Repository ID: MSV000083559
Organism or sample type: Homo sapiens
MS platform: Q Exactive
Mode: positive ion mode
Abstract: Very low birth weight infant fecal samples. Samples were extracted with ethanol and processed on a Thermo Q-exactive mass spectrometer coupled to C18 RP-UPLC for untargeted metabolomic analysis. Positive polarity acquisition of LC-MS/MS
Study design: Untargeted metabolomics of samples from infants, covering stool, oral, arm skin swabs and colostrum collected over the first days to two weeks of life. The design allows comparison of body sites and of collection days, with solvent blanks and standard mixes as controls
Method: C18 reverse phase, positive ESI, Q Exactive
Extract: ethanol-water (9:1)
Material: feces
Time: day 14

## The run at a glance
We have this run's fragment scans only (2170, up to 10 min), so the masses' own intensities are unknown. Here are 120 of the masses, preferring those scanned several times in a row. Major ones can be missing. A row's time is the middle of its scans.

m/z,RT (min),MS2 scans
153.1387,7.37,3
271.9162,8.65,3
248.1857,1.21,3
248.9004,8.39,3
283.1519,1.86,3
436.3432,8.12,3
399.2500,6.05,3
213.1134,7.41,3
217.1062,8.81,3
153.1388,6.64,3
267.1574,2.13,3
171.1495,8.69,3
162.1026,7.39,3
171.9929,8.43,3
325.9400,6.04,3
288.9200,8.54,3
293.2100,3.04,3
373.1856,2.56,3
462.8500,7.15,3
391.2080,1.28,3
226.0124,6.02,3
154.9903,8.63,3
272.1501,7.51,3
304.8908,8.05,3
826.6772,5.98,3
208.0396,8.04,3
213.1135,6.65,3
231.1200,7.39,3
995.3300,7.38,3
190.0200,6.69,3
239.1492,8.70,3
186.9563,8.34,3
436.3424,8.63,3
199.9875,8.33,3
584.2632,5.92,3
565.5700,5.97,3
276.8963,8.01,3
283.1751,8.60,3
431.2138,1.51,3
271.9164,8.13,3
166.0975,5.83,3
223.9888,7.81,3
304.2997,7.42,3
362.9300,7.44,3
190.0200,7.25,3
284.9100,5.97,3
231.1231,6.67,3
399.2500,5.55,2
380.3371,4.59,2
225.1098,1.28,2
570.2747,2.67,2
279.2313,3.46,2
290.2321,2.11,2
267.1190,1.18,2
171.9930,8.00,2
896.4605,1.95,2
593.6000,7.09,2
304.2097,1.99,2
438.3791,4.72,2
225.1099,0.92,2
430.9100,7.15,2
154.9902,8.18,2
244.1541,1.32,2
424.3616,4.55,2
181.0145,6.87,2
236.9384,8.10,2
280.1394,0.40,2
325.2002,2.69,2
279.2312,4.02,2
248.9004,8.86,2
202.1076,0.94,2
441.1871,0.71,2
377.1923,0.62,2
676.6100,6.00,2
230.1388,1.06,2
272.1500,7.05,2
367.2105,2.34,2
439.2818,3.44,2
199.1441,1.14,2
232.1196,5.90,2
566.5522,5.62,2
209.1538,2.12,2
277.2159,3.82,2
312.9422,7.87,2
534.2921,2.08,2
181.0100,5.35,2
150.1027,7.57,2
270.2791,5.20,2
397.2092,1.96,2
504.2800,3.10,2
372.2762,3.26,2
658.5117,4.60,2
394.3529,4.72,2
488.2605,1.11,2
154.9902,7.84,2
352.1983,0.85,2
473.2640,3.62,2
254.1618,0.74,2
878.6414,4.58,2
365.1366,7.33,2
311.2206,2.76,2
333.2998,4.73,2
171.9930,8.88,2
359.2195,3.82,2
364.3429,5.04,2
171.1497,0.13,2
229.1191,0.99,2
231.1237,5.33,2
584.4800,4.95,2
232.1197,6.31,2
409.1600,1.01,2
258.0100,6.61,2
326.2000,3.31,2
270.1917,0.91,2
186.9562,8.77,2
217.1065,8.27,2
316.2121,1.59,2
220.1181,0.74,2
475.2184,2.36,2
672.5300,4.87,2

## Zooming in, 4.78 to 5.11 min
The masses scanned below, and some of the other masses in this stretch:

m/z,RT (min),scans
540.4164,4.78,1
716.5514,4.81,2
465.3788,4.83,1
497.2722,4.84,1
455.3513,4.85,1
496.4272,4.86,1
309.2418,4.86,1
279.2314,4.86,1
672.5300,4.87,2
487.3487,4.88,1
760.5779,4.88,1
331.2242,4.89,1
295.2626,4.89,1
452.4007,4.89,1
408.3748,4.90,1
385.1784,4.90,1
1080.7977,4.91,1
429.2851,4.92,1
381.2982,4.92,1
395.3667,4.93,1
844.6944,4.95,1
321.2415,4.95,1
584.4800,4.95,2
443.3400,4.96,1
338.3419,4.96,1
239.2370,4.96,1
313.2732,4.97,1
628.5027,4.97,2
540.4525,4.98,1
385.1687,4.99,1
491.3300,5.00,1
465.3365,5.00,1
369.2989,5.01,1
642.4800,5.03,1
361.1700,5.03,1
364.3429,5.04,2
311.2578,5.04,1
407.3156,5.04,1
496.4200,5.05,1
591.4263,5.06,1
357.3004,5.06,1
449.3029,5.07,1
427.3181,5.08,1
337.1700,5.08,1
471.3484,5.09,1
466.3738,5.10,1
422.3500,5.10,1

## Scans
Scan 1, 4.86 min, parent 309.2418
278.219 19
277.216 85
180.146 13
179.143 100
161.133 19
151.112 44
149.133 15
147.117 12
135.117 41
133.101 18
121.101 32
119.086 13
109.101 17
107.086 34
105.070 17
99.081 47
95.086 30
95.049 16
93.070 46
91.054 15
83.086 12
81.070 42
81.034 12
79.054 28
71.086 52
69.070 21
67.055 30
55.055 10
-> Tentatively the lipid FA 18:3;O methyl ester (C19H32O3, [M+H]+). Estimated probability 0.64.
Assigned peaks:
- m/z 55.055 C4H7+
- m/z 67.055 C5H7+
- m/z 69.070 C5H9+
- m/z 71.086 C5H11+
- m/z 79.054 C6H7+
- m/z 81.034 C5H5O+
- m/z 81.070 C6H9+
- m/z 83.086 C6H11+
- m/z 91.054 C7H7+
- m/z 93.070 C7H9+
- m/z 95.049 C6H7O+
- m/z 95.086 C7H11+
- m/z 99.081 C6H11O+
- m/z 105.070 C8H9+
- m/z 107.086 C8H11+
- m/z 109.101 C8H13+
- m/z 119.086 C9H11+
- m/z 121.101 C9H13+
- m/z 133.101 C10H13+
- m/z 135.117 C10H15+
- m/z 147.117 C11H15+
- m/z 149.133 C11H17+
- m/z 151.112 C10H15O+
- m/z 161.133 C12H17+
- m/z 179.143 C12H19O+
- m/z 277.216 C18H29O2+ (loss of CH4O)

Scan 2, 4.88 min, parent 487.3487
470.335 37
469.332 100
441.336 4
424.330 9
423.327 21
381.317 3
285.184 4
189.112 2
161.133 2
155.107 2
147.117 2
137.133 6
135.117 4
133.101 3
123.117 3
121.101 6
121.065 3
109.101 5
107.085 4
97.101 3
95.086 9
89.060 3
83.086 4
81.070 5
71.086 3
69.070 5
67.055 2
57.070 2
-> By mass alone: 137.133 C10H17+, 121.101 C9H13+, 95.086 C7H11+, 81.070 C6H9+. No formula scored well. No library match.

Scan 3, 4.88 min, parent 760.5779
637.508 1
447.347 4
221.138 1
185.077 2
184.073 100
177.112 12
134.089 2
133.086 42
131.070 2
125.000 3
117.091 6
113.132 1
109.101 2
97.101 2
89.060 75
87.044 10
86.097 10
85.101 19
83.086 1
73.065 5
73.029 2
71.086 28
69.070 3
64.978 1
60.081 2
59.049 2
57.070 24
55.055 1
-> By mass alone: 89.060 C4H9O2+, 87.044 C4H7O2+, 86.097 C5H12N+, 85.101 C6H13+, 73.065 C4H9O+, 71.086 C5H11+, 57.070 C4H9+. Often a marker: 89.060 (polyethylene glycol unit); isomers are possible. No formula scored well. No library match.

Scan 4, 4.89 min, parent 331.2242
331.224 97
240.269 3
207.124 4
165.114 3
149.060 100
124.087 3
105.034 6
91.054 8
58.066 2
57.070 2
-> Appears at about the same time as scan 1, and together they fit one molecule, C19H32O3, as [M+H]+ there and [M+Na]+ here. So this ion is probably C19H32NaO3+.
Assigned peaks:
- m/z 91.054 C7H7+
- m/z 105.034 C7H5O+
- m/z 149.060 C9H9O2+
- m/z 331.224 precursor

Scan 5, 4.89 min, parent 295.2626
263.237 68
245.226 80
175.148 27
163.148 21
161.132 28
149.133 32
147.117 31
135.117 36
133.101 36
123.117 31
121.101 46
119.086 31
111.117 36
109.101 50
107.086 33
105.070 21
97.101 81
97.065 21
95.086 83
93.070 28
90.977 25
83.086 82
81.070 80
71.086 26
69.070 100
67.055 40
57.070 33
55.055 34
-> Tentatively the lipid FA 18:1;O methyl ester (C19H36O3, [M+H-H2O]+). Estimated probability 0.66.
Assigned peaks:
- m/z 55.055 C4H7+
- m/z 57.070 C4H9+
- m/z 67.055 C5H7+
- m/z 69.070 C5H9+
- m/z 71.086 C5H11+
- m/z 81.070 C6H9+
- m/z 83.086 C6H11+
- m/z 93.070 C7H9+
- m/z 95.086 C7H11+
- m/z 97.065 C6H9O+
- m/z 97.101 C7H13+
- m/z 105.070 C8H9+
- m/z 107.086 C8H11+
- m/z 109.101 C8H13+
- m/z 111.117 C8H15+
- m/z 119.086 C9H11+
- m/z 121.101 C9H13+
- m/z 123.117 C9H15+
- m/z 133.101 C10H13+
- m/z 135.117 C10H15+
- m/z 147.117 C11H15+
- m/z 149.133 C11H17+
- m/z 161.132 C12H17+
- m/z 163.148 C12H19+
- m/z 245.226 C18H29+
- m/z 263.237 C18H31O+ (loss of CH4O)

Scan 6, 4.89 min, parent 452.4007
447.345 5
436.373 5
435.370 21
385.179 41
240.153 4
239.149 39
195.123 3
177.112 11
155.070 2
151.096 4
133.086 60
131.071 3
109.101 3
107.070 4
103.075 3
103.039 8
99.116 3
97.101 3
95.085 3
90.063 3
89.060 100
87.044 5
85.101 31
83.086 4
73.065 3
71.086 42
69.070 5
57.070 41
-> By mass alone: 103.039 C4H7O3+, 89.060 C4H9O2+, 85.101 C6H13+, 71.086 C5H11+, 57.070 C4H9+. Often a marker: 89.060 (polyethylene glycol unit); isomers are possible. No formula scored well. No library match.

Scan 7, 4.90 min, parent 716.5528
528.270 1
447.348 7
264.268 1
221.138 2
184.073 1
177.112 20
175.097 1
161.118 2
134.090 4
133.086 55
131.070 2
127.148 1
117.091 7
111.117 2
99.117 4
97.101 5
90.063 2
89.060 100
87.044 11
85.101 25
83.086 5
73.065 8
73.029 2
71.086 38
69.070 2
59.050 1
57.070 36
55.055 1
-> [M+NH4]+ of C36H74O12; a weak lead is CCCCCCCCCCCCCCOCCOCCOCCOCCOCCOCCOCCOCCOCCOCCOCCO or something close to it. Estimated probability 0.57.
Assigned peaks:
- m/z 57.070 C4H9+
- m/z 71.086 C5H11+
- m/z 73.065 C4H9O+
- m/z 83.086 C6H11+
- m/z 85.101 C6H13+
- m/z 87.044 C4H7O2+
- m/z 89.060 C4H9O2+
- m/z 97.101 C7H13+
- m/z 99.117 C7H15+
- m/z 117.091 C6H13O2+
- m/z 133.086 C6H13O3+
- m/z 177.112 C8H17O4+

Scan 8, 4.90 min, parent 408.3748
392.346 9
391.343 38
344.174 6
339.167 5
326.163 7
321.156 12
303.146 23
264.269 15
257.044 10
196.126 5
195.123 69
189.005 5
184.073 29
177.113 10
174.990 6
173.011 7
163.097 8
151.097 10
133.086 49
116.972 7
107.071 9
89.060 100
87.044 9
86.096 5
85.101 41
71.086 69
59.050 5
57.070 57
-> By mass alone: 107.071 C4H11O3+, 89.060 C4H9O2+, 87.044 C4H7O2+, 85.101 C6H13+, 71.086 C5H11+, 59.050 C3H7O+, 57.070 C4H9+. Often a marker: 89.060 (polyethylene glycol unit); isomers are possible. No formula scored well. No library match.

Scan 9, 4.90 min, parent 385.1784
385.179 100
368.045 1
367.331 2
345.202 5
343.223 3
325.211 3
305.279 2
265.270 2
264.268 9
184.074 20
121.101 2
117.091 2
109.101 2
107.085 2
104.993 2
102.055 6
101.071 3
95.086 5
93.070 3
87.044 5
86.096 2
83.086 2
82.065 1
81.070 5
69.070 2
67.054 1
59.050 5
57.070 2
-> By mass alone: 121.101 C9H13+, 109.101 C8H13+, 107.085 C8H11+, 102.055 C4H8NO2+, 101.071 C4H9N2O+, 95.086 C7H11+, 93.070 C7H9+, 87.044 C4H7O2+, 86.096 C5H12N+, 83.086 C6H11+, 82.065 C5H8N+, 81.070 C6H9+, 69.070 C5H9+, 67.054 C5H7+, 59.050 C3H7O+, 57.070 C4H9+. No formula scored well. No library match.

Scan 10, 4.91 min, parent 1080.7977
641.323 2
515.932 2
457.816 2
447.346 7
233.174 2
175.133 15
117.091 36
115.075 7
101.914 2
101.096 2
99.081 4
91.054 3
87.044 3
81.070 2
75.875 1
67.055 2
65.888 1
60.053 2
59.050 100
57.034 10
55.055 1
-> Tentatively CC(O)COC(C)COC(C)COC(C)COC(C)COC(C)COC(C)COC(C)COC(C)COC(C)COC(C)COC(C)COC(C)COC(C)COC(C)COC(C)COC(C)COC(C)CO (C54H110O19, [M+NH4]+). Estimated probability 0.56. Class: Organooxygen compounds.
Assigned peaks:
- m/z 57.034 C3H5O+
- m/z 59.050 C3H7O+
- m/z 115.075 C6H11O2+
- m/z 117.091 C6H13O2+
- m/z 175.133 C9H19O3+
- m/z 447.346 C28H47O4+
Ranked candidates for C54H110O19 [M+NH4]+:
- CC(O)COC(C)COC(C)COC(C)COC(C)COC(C)COC(C)COC(C)COC(C)COC(C)COC(C)COC(C)COC(C)COC(C)COC(C)COC(C)COC(C)COC(C)CO, p=56%
- none of these, p=44%

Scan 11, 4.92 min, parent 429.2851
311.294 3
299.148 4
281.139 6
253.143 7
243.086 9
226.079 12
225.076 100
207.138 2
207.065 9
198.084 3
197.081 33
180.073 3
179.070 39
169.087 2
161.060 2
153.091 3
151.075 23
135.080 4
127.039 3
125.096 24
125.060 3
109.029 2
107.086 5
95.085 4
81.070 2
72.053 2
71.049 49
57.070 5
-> Likely formula C23H40O7 ([M+H]+, ion C23H41O7+). Estimated probability 0.89.
Assigned peaks:
- m/z 57.070 C4H9+
- m/z 71.049 C4H7O+
- m/z 107.086 C8H11+
- m/z 125.096 C8H13O+
- m/z 151.075 C9H11O2+
- m/z 179.070 C10H11O3+
- m/z 197.081 C10H13O4+
- m/z 207.065 C11H11O4+
- m/z 225.076 C11H13O5+
- m/z 243.086 C11H15O6+
- m/z 253.143 C14H21O4+
- m/z 299.148 C15H23O6+

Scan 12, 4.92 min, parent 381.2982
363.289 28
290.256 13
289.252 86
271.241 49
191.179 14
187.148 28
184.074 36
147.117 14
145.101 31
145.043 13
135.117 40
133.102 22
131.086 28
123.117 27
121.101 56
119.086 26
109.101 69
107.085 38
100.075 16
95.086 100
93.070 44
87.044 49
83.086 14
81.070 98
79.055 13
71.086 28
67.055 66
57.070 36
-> Mass differences fit H2O to 363.289. By mass alone: 147.117 C11H15+, 145.101 C11H13+, 135.117 C10H15+, 133.102 C10H13+, 131.086 C10H11+, 123.117 C9H15+, 121.101 C9H13+, 119.086 C9H11+, 109.101 C8H13+, 107.085 C8H11+, 95.086 C7H11+, 93.070 C7H9+, 87.044 C4H7O2+, 83.086 C6H11+, 81.070 C6H9+, 79.055 C6H7+, 71.086 C5H11+, 67.055 C5H7+, 57.070 C4H9+. No formula scored well. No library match.

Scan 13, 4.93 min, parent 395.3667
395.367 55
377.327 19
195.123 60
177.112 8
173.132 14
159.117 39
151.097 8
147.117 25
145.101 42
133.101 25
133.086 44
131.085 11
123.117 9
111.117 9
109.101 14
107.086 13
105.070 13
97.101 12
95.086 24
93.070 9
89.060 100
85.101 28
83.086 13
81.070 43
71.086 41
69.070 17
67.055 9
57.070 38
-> Ion formula probably C29H47+. Estimated probability 0.57.
Assigned peaks:
- m/z 57.070 C4H9+
- m/z 67.055 C5H7+
- m/z 69.070 C5H9+
- m/z 71.086 C5H11+
- m/z 81.070 C6H9+
- m/z 83.086 C6H11+
- m/z 85.101 C6H13+
- m/z 93.070 C7H9+
- m/z 95.086 C7H11+
- m/z 97.101 C7H13+
- m/z 105.070 C8H9+
- m/z 107.086 C8H11+
- m/z 109.101 C8H13+
- m/z 111.117 C8H15+
- m/z 123.117 C9H15+
- m/z 131.085 C10H11+
- m/z 133.101 C10H13+
- m/z 145.101 C11H13+
- m/z 147.117 C11H15+
- m/z 159.117 C12H15+
- m/z 173.132 C13H17+
- m/z 395.367 precursor

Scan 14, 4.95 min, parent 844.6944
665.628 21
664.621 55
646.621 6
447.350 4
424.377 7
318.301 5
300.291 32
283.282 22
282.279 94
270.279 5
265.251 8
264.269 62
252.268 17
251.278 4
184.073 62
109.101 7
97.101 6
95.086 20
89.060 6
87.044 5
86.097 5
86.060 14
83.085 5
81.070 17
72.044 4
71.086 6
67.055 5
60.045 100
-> By mass alone: 109.101 C8H13+, 97.101 C7H13+, 95.086 C7H11+, 89.060 C4H9O2+, 86.060 C4H8NO+, 83.085 C6H11+, 81.070 C6H9+, 71.086 C5H11+, 67.055 C5H7+, 60.045 C2H6NO+. No formula scored well. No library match.

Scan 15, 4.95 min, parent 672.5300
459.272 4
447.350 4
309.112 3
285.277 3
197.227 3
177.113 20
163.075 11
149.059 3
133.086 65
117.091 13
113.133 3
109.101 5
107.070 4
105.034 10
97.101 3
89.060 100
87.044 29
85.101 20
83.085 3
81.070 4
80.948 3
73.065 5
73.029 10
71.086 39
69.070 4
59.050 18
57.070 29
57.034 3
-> [M+NH4]+ of C34H70O11; a weak lead is CCCCCCCCCCCCCCOCCOCCOCCOCCOCCOCCOCCOCCOCCOCCO or something close to it. Estimated probability 0.58.
Assigned peaks:
- m/z 57.070 C4H9+
- m/z 59.050 C3H7O+
- m/z 69.070 C5H9+
- m/z 71.086 C5H11+
- m/z 73.029 C3H5O2+
- m/z 73.065 C4H9O+
- m/z 81.070 C6H9+
- m/z 85.101 C6H13+
- m/z 87.044 C4H7O2+
- m/z 89.060 C4H9O2+
- m/z 105.034 C7H5O+
- m/z 109.101 C8H13+
- m/z 117.091 C6H13O2+
- m/z 133.086 C6H13O3+
- m/z 163.075 C10H11O2+
- m/z 177.113 C8H17O4+

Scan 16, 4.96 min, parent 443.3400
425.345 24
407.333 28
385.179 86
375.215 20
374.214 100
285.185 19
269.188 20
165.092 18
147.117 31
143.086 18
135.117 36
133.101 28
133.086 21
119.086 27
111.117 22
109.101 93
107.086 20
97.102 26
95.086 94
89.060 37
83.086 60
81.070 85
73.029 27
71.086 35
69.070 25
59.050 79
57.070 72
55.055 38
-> By mass alone: 147.117 C11H15+, 143.086 C11H11+, 135.117 C10H15+, 133.101 C10H13+, 119.086 C9H11+, 111.117 C8H15+, 109.101 C8H13+, 107.086 C8H11+, 97.102 C7H13+, 95.086 C7H11+, 89.060 C4H9O2+, 83.086 C6H11+, 81.070 C6H9+, 73.029 C3H5O2+, 71.086 C5H11+, 69.070 C5H9+, 59.050 C3H7O+, 57.070 C4H9+, 55.055 C4H7+. Often a marker: 89.060 (polyethylene glycol unit); isomers are possible. No formula scored well. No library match.

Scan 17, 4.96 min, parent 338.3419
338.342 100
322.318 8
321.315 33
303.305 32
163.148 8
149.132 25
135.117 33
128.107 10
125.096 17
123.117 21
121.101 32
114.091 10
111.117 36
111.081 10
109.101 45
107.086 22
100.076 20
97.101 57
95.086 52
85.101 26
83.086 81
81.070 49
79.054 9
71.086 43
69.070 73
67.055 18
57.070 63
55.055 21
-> Likely formula C22H43NO ([M+H]+, ion C22H44NO+). Estimated probability 0.93. Class: Fatty Acyls.
Assigned peaks:
- m/z 55.055 C4H7+
- m/z 57.070 C4H9+
- m/z 67.055 C5H7+
- m/z 69.070 C5H9+
- m/z 71.086 C5H11+
- m/z 79.054 C6H7+
- m/z 81.070 C6H9+
- m/z 83.086 C6H11+
- m/z 85.101 C6H13+
- m/z 95.086 C7H11+
- m/z 97.101 C7H13+
- m/z 100.076 C5H10NO+
- m/z 107.086 C8H11+
- m/z 109.101 C8H13+
- m/z 111.081 C7H11O+
- m/z 111.117 C8H15+
- m/z 114.091 C6H12NO+
- m/z 121.101 C9H13+
- m/z 123.117 C9H15+
- m/z 125.096 C8H13O+
- m/z 128.107 C7H14NO+
- m/z 135.117 C10H15+
- m/z 149.132 C11H17+
- m/z 163.148 C12H19+
- m/z 303.305 C22H39+ (loss of H2O + NH3)
- m/z 321.315 C22H41O+ (loss of NH3)
- m/z 338.342 precursor

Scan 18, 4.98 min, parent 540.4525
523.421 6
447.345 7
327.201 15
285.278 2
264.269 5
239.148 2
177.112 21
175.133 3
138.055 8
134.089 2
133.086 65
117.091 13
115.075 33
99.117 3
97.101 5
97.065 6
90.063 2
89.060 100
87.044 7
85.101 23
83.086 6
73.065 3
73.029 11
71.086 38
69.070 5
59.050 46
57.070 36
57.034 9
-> By mass alone: 89.060 C4H9O2+, 87.044 C4H7O2+, 85.101 C6H13+, 83.086 C6H11+, 73.029 C3H5O2+, 71.086 C5H11+, 69.070 C5H9+, 59.050 C3H7O+, 57.070 C4H9+, 57.034 C3H5O+. Often a marker: 89.060 (polyethylene glycol unit); isomers are possible. No formula scored well. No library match.

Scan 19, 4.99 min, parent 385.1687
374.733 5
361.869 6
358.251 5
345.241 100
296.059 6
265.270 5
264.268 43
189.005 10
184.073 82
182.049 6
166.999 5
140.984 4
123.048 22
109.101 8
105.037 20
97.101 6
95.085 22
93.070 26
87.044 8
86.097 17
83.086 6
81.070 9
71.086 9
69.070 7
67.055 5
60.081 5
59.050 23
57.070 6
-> By mass alone: 109.101 C8H13+, 97.101 C7H13+, 95.085 C7H11+, 93.070 C7H9+, 87.044 C4H7O2+, 86.097 C5H12N+, 83.086 C6H11+, 81.070 C6H9+, 71.086 C5H11+, 69.070 C5H9+, 67.055 C5H7+, 59.050 C3H7O+, 57.070 C4H9+. No formula scored well. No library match.

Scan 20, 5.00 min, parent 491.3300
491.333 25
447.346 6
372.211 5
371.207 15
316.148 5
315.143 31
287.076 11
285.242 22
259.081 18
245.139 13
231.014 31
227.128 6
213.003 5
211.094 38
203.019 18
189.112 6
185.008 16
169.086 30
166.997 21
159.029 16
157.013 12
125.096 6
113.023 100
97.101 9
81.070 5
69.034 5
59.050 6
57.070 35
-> By mass alone: 125.096 C8H13O+, 113.023 C5H5O3+, 97.101 C7H13+, 69.034 C4H5O+, 59.050 C3H7O+, 57.070 C4H9+. No formula scored well. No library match.

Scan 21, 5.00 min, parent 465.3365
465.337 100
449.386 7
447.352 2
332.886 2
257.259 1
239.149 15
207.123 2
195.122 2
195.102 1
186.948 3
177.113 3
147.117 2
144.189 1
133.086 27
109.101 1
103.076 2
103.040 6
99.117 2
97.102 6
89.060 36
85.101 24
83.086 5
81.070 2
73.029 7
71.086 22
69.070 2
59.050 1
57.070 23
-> By mass alone: 103.040 C4H7O3+, 99.117 C7H15+, 97.102 C7H13+, 89.060 C4H9O2+, 85.101 C6H13+, 83.086 C6H11+, 73.029 C3H5O2+, 71.086 C5H11+, 69.070 C5H9+, 57.070 C4H9+. Often a marker: 89.060 (polyethylene glycol unit); isomers are possible. No formula scored well. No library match.

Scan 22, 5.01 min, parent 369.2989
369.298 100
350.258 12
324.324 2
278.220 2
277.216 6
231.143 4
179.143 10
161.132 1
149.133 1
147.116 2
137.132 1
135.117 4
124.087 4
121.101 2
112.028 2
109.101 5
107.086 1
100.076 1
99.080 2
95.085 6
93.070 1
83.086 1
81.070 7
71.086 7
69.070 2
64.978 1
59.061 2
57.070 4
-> Likely formula C22H40O4 ([M+H]+, ion C22H41O4+). A better scan would help confirm this. Estimated probability 0.70.
Assigned peaks:
- m/z 57.070 C4H9+
- m/z 69.070 C5H9+
- m/z 71.086 C5H11+
- m/z 81.070 C6H9+
- m/z 83.086 C6H11+
- m/z 93.070 C7H9+
- m/z 95.085 C7H11+
- m/z 99.080 C6H11O+
- m/z 107.086 C8H11+
- m/z 109.101 C8H13+
- m/z 121.101 C9H13+
- m/z 135.117 C10H15+
- m/z 137.132 C10H17+
- m/z 147.116 C11H15+
- m/z 149.133 C11H17+
- m/z 161.132 C12H17+
- m/z 179.143 C12H19O+
- m/z 369.298 precursor

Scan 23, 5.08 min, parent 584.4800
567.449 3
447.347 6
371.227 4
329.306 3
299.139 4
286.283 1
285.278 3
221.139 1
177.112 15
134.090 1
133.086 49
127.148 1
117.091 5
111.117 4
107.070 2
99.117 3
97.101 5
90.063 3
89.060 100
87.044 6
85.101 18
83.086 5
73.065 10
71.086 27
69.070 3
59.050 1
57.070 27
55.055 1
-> By mass alone: 117.091 C6H13O2+, 97.101 C7H13+, 89.060 C4H9O2+, 87.044 C4H7O2+, 85.101 C6H13+, 73.065 C4H9O+, 71.086 C5H11+, 57.070 C4H9+. Often a marker: 89.060 (polyethylene glycol unit); isomers are possible. No formula scored well. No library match.

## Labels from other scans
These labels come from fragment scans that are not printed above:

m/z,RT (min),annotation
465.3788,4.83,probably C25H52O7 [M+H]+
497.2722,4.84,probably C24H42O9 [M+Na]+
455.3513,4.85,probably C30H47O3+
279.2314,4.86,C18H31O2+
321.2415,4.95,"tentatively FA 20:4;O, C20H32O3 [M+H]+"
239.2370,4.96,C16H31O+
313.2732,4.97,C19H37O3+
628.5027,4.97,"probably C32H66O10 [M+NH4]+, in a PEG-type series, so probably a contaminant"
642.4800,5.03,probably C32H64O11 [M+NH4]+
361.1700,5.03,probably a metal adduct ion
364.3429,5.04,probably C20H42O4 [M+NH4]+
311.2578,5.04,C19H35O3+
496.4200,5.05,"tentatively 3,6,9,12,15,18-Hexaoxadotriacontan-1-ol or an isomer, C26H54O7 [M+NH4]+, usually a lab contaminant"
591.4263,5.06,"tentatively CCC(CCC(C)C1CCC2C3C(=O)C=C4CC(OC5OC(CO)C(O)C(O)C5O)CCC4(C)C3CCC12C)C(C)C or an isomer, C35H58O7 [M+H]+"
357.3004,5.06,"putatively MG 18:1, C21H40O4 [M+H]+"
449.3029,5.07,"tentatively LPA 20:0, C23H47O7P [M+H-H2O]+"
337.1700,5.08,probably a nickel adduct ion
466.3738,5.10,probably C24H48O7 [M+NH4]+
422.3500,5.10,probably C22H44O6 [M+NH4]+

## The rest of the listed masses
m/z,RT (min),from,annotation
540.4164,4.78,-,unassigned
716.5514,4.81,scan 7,"tentatively CCCCCCCCCCCCCCOCCOCCOCCOCCOCCOCCOCCOCCOCCOCCOCCO or an isomer, C36H74O12 [M+NH4]+, usually a lab contaminant"
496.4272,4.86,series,"probably a PEG-type polymer or detergent, in a series 44.026 Da apart in neutral mass"
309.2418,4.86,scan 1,"tentatively FA 18:3;O methyl ester, C19H32O3 [M+H]+"
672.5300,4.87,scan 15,"tentatively CCCCCCCCCCCCCCOCCOCCOCCOCCOCCOCCOCCOCCOCCOCCO or an isomer, C34H70O11 [M+NH4]+, usually a lab contaminant"
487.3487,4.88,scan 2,unassigned
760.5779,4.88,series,"probably a PEG-type polymer or detergent, in a series 44.026 Da apart in neutral mass"
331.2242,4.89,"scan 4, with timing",probably [M+Na]+ of the molecule that gives 309.2418 (tentatively FA 18:3;O methyl ester)
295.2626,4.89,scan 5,"tentatively FA 18:1;O methyl ester, C19H36O3 [M+H-H2O]+"
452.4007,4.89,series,"probably a PEG-type polymer or detergent, in a series 44.026 Da apart in neutral mass"
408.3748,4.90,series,"probably a PEG-type polymer or detergent, in a series 44.026 Da apart in neutral mass"
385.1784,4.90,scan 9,unassigned
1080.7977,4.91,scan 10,"tentatively CC(O)COC(C)COC(C)COC(C)COC(C)COC(C)COC(C)COC(C)COC(C)COC(C)COC(C)COC(C)COC(C)COC(C)COC(C)COC(C)COC(C)COC(C)CO, C54H110O19 [M+NH4]+, usually a lab contaminant"
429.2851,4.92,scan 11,probably C23H40O7 [M+H]+
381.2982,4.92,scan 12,unassigned
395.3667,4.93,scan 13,tentatively C29H47+
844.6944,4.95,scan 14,unassigned
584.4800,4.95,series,"probably a PEG-type polymer or detergent, in a series 44.026 Da apart in neutral mass"
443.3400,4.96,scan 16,unassigned
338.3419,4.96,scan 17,probably C22H43NO [M+H]+
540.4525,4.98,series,"probably a PEG-type polymer or detergent, in a series 44.026 Da apart in neutral mass"
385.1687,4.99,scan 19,unassigned
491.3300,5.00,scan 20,unassigned
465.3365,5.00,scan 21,unassigned
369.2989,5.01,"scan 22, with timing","probably C22H40O4 [M+H]+, though it may just be [M+Na]+ of the molecule that gives 364.3429 (C20H42O4)"
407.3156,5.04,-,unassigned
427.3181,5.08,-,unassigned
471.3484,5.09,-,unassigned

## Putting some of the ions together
- At 4.86 min, 2 masses probably come from one molecule, tentatively FA 18:3;O methyl ester (C19H32O3): 309.2418 [M+H]+ and 331.2242 [M+Na]+.